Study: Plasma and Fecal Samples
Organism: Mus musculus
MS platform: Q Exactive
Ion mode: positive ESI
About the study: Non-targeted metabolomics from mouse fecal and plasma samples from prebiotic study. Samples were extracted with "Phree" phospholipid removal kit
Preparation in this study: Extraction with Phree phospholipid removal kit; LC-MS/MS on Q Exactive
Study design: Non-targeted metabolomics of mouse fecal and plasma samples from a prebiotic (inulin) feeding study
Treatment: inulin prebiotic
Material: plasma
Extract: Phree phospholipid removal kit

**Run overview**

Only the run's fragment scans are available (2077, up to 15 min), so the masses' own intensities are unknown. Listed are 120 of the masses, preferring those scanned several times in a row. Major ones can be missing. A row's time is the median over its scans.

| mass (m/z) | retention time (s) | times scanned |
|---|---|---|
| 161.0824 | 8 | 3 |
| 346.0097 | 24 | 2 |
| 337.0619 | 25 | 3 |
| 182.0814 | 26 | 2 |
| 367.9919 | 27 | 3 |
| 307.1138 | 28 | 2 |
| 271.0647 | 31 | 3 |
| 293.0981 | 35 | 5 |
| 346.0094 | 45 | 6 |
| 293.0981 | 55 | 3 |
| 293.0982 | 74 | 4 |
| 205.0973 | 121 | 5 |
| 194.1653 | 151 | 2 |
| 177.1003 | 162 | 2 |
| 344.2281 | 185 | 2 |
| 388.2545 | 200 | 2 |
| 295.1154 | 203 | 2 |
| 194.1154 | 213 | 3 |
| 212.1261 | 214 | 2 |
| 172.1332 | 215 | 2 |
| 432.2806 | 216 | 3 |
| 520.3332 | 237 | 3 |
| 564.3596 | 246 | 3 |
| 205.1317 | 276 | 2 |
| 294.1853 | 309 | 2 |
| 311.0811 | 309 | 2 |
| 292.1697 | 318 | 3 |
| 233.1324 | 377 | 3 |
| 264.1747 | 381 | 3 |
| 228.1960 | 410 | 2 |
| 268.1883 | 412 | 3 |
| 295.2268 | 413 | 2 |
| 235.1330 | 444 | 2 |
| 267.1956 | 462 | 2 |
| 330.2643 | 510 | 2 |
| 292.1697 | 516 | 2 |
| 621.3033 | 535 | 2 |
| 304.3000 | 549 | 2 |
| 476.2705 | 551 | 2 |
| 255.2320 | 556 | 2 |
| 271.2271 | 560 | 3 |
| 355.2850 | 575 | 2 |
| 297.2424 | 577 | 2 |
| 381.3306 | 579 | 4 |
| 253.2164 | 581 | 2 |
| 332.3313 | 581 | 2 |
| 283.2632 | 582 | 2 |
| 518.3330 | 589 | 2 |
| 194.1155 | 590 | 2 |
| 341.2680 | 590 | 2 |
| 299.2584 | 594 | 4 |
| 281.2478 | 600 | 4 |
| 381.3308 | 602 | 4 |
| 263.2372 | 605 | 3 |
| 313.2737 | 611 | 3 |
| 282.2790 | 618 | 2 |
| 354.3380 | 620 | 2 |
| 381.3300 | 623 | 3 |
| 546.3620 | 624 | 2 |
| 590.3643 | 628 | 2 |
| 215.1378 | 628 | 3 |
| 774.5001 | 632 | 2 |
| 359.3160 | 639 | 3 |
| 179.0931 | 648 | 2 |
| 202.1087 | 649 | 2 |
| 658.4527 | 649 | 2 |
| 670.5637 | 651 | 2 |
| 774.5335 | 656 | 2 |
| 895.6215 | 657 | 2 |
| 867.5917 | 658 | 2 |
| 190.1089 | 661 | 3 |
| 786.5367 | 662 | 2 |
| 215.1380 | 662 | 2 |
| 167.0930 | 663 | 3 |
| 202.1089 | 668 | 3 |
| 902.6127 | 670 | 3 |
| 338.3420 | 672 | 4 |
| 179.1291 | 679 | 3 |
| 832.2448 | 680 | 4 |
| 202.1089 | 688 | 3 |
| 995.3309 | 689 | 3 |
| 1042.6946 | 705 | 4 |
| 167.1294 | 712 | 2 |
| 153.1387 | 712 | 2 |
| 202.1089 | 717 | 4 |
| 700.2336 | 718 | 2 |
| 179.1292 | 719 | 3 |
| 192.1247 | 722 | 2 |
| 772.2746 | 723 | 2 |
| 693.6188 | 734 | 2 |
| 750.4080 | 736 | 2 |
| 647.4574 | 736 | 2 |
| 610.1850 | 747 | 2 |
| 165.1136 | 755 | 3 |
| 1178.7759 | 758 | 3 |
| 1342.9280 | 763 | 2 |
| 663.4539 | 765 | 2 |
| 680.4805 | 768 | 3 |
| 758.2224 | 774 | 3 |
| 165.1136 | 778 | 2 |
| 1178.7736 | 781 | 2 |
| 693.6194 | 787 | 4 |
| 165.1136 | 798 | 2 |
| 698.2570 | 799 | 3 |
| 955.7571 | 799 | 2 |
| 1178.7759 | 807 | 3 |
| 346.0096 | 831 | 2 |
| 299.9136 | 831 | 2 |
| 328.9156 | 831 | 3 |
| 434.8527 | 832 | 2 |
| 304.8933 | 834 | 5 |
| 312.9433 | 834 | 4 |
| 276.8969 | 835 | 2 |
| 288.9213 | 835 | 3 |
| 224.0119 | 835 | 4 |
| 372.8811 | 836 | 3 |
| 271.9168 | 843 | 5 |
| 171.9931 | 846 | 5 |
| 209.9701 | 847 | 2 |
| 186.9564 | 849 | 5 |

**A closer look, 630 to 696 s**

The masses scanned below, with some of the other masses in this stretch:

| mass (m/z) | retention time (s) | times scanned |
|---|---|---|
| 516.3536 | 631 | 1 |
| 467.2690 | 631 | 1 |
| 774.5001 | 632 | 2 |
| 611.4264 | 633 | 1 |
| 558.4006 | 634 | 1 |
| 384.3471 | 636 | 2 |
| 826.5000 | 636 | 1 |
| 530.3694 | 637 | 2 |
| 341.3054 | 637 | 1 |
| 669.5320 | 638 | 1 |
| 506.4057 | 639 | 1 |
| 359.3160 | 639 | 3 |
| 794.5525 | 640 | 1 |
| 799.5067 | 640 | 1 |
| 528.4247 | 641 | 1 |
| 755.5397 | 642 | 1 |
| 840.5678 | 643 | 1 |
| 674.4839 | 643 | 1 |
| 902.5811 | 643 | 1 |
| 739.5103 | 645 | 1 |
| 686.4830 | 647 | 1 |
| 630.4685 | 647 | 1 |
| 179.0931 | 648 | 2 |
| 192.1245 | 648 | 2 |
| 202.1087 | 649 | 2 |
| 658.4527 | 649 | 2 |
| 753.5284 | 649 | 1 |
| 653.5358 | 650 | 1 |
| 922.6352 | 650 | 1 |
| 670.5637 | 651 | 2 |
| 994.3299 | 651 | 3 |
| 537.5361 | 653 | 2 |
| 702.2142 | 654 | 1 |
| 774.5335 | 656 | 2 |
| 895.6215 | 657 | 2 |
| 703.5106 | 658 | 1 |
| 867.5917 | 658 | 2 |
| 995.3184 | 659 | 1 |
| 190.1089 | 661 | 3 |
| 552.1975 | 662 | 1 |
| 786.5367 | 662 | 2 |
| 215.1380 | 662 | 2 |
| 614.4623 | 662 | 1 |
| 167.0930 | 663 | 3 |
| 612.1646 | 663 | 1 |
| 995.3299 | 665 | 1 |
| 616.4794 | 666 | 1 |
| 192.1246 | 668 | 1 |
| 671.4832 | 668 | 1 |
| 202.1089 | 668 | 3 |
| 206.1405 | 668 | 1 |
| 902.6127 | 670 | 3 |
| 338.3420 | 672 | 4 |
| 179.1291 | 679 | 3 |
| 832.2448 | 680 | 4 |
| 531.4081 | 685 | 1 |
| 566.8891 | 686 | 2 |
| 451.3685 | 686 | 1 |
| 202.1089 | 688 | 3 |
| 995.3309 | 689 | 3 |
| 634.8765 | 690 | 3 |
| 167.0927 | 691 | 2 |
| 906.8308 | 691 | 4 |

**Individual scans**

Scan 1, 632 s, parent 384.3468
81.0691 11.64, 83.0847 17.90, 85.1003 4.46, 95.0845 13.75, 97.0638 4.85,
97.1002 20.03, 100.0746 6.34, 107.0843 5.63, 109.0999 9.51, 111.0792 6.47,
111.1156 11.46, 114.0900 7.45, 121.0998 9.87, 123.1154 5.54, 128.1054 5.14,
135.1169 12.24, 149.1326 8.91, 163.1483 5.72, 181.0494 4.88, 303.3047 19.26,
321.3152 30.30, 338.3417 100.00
Neutral losses: CH2O2 to 338.3417. Likely formula C23H45NO3 ([M+H]+, ion C23H46NO3+). This scan alone may not settle the call. Estimated probability 0.83.

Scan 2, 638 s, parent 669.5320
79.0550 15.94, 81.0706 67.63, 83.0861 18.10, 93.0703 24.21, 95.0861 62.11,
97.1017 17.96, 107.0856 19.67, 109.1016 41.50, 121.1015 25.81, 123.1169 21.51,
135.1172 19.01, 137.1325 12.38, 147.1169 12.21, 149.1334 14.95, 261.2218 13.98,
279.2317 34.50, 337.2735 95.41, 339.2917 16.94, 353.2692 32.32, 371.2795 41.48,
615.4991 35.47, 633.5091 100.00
Peaks explained: 633.5091 C39H69O6+, 371.2795 C21H39O5+, 337.2735 C21H37O3+, 109.1016 C8H13+, 95.0861 C7H11+, 81.0706 C6H9+. Ion formula probably C39H73O8+.

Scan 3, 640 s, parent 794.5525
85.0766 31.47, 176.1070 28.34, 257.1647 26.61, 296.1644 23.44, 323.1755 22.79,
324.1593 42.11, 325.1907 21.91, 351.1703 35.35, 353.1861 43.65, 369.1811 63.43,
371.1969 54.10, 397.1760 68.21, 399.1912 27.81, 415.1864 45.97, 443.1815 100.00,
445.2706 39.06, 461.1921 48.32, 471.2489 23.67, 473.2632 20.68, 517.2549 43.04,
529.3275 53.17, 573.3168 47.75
Small ions: 85.0766 C4H9N2+. Formula: undetermined. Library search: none.

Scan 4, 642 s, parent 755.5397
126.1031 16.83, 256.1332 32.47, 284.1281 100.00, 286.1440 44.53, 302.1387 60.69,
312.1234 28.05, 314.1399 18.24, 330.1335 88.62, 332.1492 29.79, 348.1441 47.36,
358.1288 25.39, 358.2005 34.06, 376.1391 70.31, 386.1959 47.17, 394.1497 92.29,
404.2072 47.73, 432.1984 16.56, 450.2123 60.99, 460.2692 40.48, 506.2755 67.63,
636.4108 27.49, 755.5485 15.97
Small ions: 126.1031 C6H12N3+. Formula: undetermined. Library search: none.

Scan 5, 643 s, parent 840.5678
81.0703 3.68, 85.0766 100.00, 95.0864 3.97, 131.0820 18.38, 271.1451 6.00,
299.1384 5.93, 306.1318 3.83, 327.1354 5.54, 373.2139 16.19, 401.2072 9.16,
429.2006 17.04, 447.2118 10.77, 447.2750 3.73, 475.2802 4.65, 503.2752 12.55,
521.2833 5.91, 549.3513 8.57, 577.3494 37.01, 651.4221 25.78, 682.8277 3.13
Small ions: 131.0820 C5H11N2O2+, 85.0766 C4H9N2+. Formula: undetermined. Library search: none.

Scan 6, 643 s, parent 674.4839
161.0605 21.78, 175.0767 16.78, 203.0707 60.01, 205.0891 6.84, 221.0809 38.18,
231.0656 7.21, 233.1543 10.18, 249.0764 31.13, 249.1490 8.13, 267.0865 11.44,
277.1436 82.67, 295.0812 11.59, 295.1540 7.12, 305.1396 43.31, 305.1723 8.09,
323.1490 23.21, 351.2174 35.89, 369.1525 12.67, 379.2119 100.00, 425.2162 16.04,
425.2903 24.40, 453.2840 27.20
Ion formula probably C36H68NO10+. This scan alone may not settle the call. Estimated probability 0.89.

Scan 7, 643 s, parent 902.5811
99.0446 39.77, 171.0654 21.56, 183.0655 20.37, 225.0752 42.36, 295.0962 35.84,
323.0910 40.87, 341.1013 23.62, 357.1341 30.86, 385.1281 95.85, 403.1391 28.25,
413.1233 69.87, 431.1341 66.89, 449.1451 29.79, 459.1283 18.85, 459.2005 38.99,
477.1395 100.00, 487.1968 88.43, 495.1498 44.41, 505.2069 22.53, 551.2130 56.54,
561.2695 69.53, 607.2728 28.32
Small ions: 99.0446 C5H7O2+. Formula: undetermined. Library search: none.

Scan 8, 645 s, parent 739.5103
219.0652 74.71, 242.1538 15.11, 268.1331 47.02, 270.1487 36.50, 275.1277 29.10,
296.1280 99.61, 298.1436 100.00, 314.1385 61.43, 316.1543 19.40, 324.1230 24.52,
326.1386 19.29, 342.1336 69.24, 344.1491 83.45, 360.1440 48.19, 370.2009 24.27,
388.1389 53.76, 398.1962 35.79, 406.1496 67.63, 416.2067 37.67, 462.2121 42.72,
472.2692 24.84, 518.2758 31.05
Formula candidates: C40H71N2O10+ 0.41. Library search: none.

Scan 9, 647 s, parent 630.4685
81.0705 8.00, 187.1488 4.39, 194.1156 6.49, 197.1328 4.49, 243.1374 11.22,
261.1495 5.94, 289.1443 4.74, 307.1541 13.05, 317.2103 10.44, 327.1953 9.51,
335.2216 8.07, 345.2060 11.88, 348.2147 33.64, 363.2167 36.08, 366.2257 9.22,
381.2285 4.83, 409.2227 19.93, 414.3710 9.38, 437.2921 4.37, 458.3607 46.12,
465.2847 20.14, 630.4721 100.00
Small ions: 81.0705 C6H9+. Formula candidates: C33H64N3O8+ 0.13. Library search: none.

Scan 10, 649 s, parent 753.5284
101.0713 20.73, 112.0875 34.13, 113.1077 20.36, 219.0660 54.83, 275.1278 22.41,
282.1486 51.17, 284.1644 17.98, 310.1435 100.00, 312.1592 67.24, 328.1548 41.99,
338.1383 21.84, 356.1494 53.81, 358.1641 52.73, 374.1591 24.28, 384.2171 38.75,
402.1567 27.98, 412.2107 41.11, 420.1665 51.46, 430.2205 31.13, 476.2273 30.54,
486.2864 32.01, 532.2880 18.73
Small ions: 113.1077 C6H13N2+, 112.0875 C5H10N3+, 101.0713 C4H9N2O+. Formula: undetermined. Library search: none.

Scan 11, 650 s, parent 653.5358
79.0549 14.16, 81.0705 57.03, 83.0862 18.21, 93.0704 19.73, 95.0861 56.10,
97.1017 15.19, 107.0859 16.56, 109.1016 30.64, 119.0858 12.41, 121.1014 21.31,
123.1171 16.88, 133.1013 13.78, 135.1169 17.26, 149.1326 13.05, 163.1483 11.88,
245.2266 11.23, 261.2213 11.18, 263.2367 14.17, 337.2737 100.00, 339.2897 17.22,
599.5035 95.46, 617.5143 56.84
Neutral losses: 2 H2O to 617.5143, 3 H2O to 599.5035. Fragments: 599.5035 C39H67O4+, 337.2737 C21H37O3+, 81.0705 C6H9+. Ion formula probably C39H73O7+.

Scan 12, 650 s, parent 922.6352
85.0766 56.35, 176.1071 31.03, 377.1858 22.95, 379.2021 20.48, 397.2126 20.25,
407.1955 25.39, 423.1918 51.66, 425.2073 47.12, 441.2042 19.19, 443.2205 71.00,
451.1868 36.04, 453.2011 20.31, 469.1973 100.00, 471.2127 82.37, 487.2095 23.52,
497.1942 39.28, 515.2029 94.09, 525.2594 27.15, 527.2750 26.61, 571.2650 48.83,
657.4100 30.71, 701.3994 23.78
Small ions: 85.0766 C4H9N2+. Formula: undetermined. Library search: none.

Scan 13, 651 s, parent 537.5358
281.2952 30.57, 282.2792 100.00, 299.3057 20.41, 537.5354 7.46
Fragments: 282.2792 C18H36NO+, 281.2952 C18H37N2+. [M+H]+ of C34H68N2O2; probably N-[2-(hexadecanoylamino)ethyl]hexadecanamide, CCCCCCCCCCCCCCCC(=O)NCCNC(=O)CCCCCCCCCCCCCCC or a near isomer. Estimated probability 0.73.

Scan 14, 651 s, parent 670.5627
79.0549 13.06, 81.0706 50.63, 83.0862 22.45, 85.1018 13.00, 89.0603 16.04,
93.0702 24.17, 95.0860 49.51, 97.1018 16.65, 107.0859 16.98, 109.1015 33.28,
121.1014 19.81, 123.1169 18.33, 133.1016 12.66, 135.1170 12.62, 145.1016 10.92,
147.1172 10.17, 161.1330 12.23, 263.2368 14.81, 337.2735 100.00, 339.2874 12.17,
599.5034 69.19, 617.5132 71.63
Peaks explained: 599.5034 C39H67O4+, 337.2735 C21H37O3+. Likely formula C39H72O7 ([M+NH4]+, ion C39H76NO7+). Estimated probability 0.96.

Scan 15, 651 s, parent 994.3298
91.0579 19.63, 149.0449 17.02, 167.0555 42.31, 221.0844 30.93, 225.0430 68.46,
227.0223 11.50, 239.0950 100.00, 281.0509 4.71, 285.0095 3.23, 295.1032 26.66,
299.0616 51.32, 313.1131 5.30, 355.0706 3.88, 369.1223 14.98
Likely siloxane background ion. Estimated probability 0.95.

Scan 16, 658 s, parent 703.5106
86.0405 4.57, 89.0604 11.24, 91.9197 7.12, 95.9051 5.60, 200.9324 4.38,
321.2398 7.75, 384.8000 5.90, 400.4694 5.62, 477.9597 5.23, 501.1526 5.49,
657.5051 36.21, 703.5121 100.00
Neutral losses: CH2O2 to 657.5051. Small ions: 89.0604 C4H9O2+. Formula candidates: C37H71N2O10+ 0.40. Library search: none.

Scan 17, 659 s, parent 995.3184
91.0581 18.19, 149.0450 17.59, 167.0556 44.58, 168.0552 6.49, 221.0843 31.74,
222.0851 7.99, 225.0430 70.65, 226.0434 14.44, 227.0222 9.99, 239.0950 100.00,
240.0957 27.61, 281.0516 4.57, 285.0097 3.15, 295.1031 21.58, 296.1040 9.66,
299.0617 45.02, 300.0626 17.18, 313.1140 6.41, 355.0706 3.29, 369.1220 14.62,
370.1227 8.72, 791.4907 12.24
Likely siloxane background ion. Estimated probability 0.95.

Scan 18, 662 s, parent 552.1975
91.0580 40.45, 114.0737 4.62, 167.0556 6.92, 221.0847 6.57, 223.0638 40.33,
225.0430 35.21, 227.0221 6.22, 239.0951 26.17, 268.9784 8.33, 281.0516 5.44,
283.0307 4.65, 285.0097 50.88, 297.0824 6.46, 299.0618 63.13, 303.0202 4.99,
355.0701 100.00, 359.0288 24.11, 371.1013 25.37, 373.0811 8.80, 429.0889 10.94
Likely siloxane background ion. Estimated probability 0.95.

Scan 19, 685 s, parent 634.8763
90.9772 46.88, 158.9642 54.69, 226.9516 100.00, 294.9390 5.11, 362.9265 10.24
Likely salt cluster ion. Estimated probability 0.80.

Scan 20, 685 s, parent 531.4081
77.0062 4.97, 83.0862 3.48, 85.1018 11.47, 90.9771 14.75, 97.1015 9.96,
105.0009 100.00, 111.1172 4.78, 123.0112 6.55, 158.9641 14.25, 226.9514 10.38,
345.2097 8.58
Assigned ions: 105.0009 C3H5O2S+, 97.1015 C7H13+, 85.1018 C6H13+. Likely formula C30H58O5S ([M+H]+, ion C30H59O5S+). Estimated probability 0.99.
Structure candidates for C30H58O5S [M+H]+, most likely first:
Didodecyl 3,3'-sulphinylbispropionate, CCCCCCCCCCCCOC(=O)CC[S+]([O-])CCC(=O)OCCCCCCCCCCCC 0.20
CCCCCCCCCCCCOC(=O)CCSCC(O)C(=O)OCCCCCCCCCCCC 0.07
CCCCCCCCCCCCOC(=O)CCSCCC(=O)OCCCCCCCCCCCCO (in silico) 0.06
CCCCCCCCCCCCOC(=O)CCSCCC(=O)OCCCCCCC(O)CCCCC 0.05
none of these 0.62

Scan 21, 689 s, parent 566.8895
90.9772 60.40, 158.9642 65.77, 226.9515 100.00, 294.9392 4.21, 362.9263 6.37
Likely salt cluster ion. Estimated probability 0.80.

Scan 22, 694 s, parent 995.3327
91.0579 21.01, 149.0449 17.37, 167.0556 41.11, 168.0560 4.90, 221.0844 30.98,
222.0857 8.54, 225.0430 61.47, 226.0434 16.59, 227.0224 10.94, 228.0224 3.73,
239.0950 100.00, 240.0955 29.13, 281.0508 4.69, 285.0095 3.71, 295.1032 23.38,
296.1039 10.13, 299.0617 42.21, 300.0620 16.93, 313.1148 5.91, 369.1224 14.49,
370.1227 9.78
Likely siloxane background ion. Estimated probability 0.95.

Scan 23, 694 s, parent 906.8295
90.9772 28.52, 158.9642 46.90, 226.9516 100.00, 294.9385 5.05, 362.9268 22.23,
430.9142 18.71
Likely salt cluster ion. This scan alone may not settle the call. Estimated probability 0.75.

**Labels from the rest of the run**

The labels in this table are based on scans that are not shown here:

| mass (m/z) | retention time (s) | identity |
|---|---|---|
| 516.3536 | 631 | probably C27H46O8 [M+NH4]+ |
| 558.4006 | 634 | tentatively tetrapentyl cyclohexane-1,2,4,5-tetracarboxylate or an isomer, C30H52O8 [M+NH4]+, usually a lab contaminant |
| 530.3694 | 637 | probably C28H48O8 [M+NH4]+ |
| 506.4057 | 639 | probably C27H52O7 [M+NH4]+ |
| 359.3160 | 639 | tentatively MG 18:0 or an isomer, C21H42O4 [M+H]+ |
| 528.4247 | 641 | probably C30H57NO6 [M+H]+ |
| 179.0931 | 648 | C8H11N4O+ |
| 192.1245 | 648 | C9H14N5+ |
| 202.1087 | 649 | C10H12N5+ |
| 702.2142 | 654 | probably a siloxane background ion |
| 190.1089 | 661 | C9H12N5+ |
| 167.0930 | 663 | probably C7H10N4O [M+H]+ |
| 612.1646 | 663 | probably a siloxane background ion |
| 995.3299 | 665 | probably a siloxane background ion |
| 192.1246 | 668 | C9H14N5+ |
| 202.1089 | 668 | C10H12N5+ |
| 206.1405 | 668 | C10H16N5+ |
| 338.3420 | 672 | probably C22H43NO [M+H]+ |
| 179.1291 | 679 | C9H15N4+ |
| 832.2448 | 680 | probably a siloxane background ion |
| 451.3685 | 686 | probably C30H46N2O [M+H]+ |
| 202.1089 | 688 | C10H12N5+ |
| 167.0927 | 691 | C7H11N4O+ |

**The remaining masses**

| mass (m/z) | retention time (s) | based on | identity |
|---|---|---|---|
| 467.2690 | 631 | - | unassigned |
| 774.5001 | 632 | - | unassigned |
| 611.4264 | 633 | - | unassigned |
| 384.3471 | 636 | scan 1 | probably C23H45NO3 [M+H]+ |
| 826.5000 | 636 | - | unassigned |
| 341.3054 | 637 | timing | probably [M+H-H2O]+ of the molecule that gives 359.3160 (tentatively MG 18:0 or an isomer) |
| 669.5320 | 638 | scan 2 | tentatively C39H73O8+ |
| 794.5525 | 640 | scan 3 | unassigned |
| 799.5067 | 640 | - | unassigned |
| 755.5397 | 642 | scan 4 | unassigned |
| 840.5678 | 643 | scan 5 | unassigned |
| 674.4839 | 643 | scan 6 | tentatively C36H68NO10+ |
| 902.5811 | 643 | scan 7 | unassigned |
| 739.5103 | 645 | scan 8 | unassigned |
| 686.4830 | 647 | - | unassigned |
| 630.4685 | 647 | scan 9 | unassigned |
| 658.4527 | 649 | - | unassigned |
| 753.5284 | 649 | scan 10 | unassigned |
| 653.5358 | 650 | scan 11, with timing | probably [M+H]+ of the molecule that gives 670.5637 (C39H72O7) |
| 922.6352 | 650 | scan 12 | unassigned |
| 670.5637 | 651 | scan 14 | probably C39H72O7 [M+NH4]+ |
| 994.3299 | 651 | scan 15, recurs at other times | probably a siloxane background ion (perhaps background, or a peak's tail) |
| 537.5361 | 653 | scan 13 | likely N-[2-(hexadecanoylamino)ethyl]hexadecanamide or an isomer, C34H68N2O2 [M+H]+, usually a lab contaminant |
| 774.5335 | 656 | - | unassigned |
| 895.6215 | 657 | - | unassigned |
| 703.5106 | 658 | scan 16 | unassigned |
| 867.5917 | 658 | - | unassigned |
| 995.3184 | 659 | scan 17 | probably a siloxane background ion |
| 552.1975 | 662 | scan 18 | probably a siloxane background ion |
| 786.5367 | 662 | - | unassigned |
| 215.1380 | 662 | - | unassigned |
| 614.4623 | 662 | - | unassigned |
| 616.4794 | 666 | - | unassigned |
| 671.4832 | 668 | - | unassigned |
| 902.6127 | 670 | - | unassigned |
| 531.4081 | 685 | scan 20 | probably C30H58O5S [M+H]+ |
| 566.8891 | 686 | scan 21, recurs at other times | probably a salt cluster ion (perhaps background, or a peak's tail) |
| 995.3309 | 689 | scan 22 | probably a siloxane background ion |
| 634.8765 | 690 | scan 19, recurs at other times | probably a salt cluster ion (perhaps background, or a peak's tail) |
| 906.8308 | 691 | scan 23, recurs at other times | probably a salt cluster ion (perhaps background, or a peak's tail) |

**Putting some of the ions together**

- At 639 s, 2 masses probably come from one molecule, tentatively MG 18:0 or an isomer (C21H42O4): 359.3160 [M+H]+ and 341.3054 [M+H-H2O]+.
- At 651 s, 2 masses probably come from one molecule, C39H72O7: 670.5637 [M+NH4]+ and 653.5358 [M+H]+.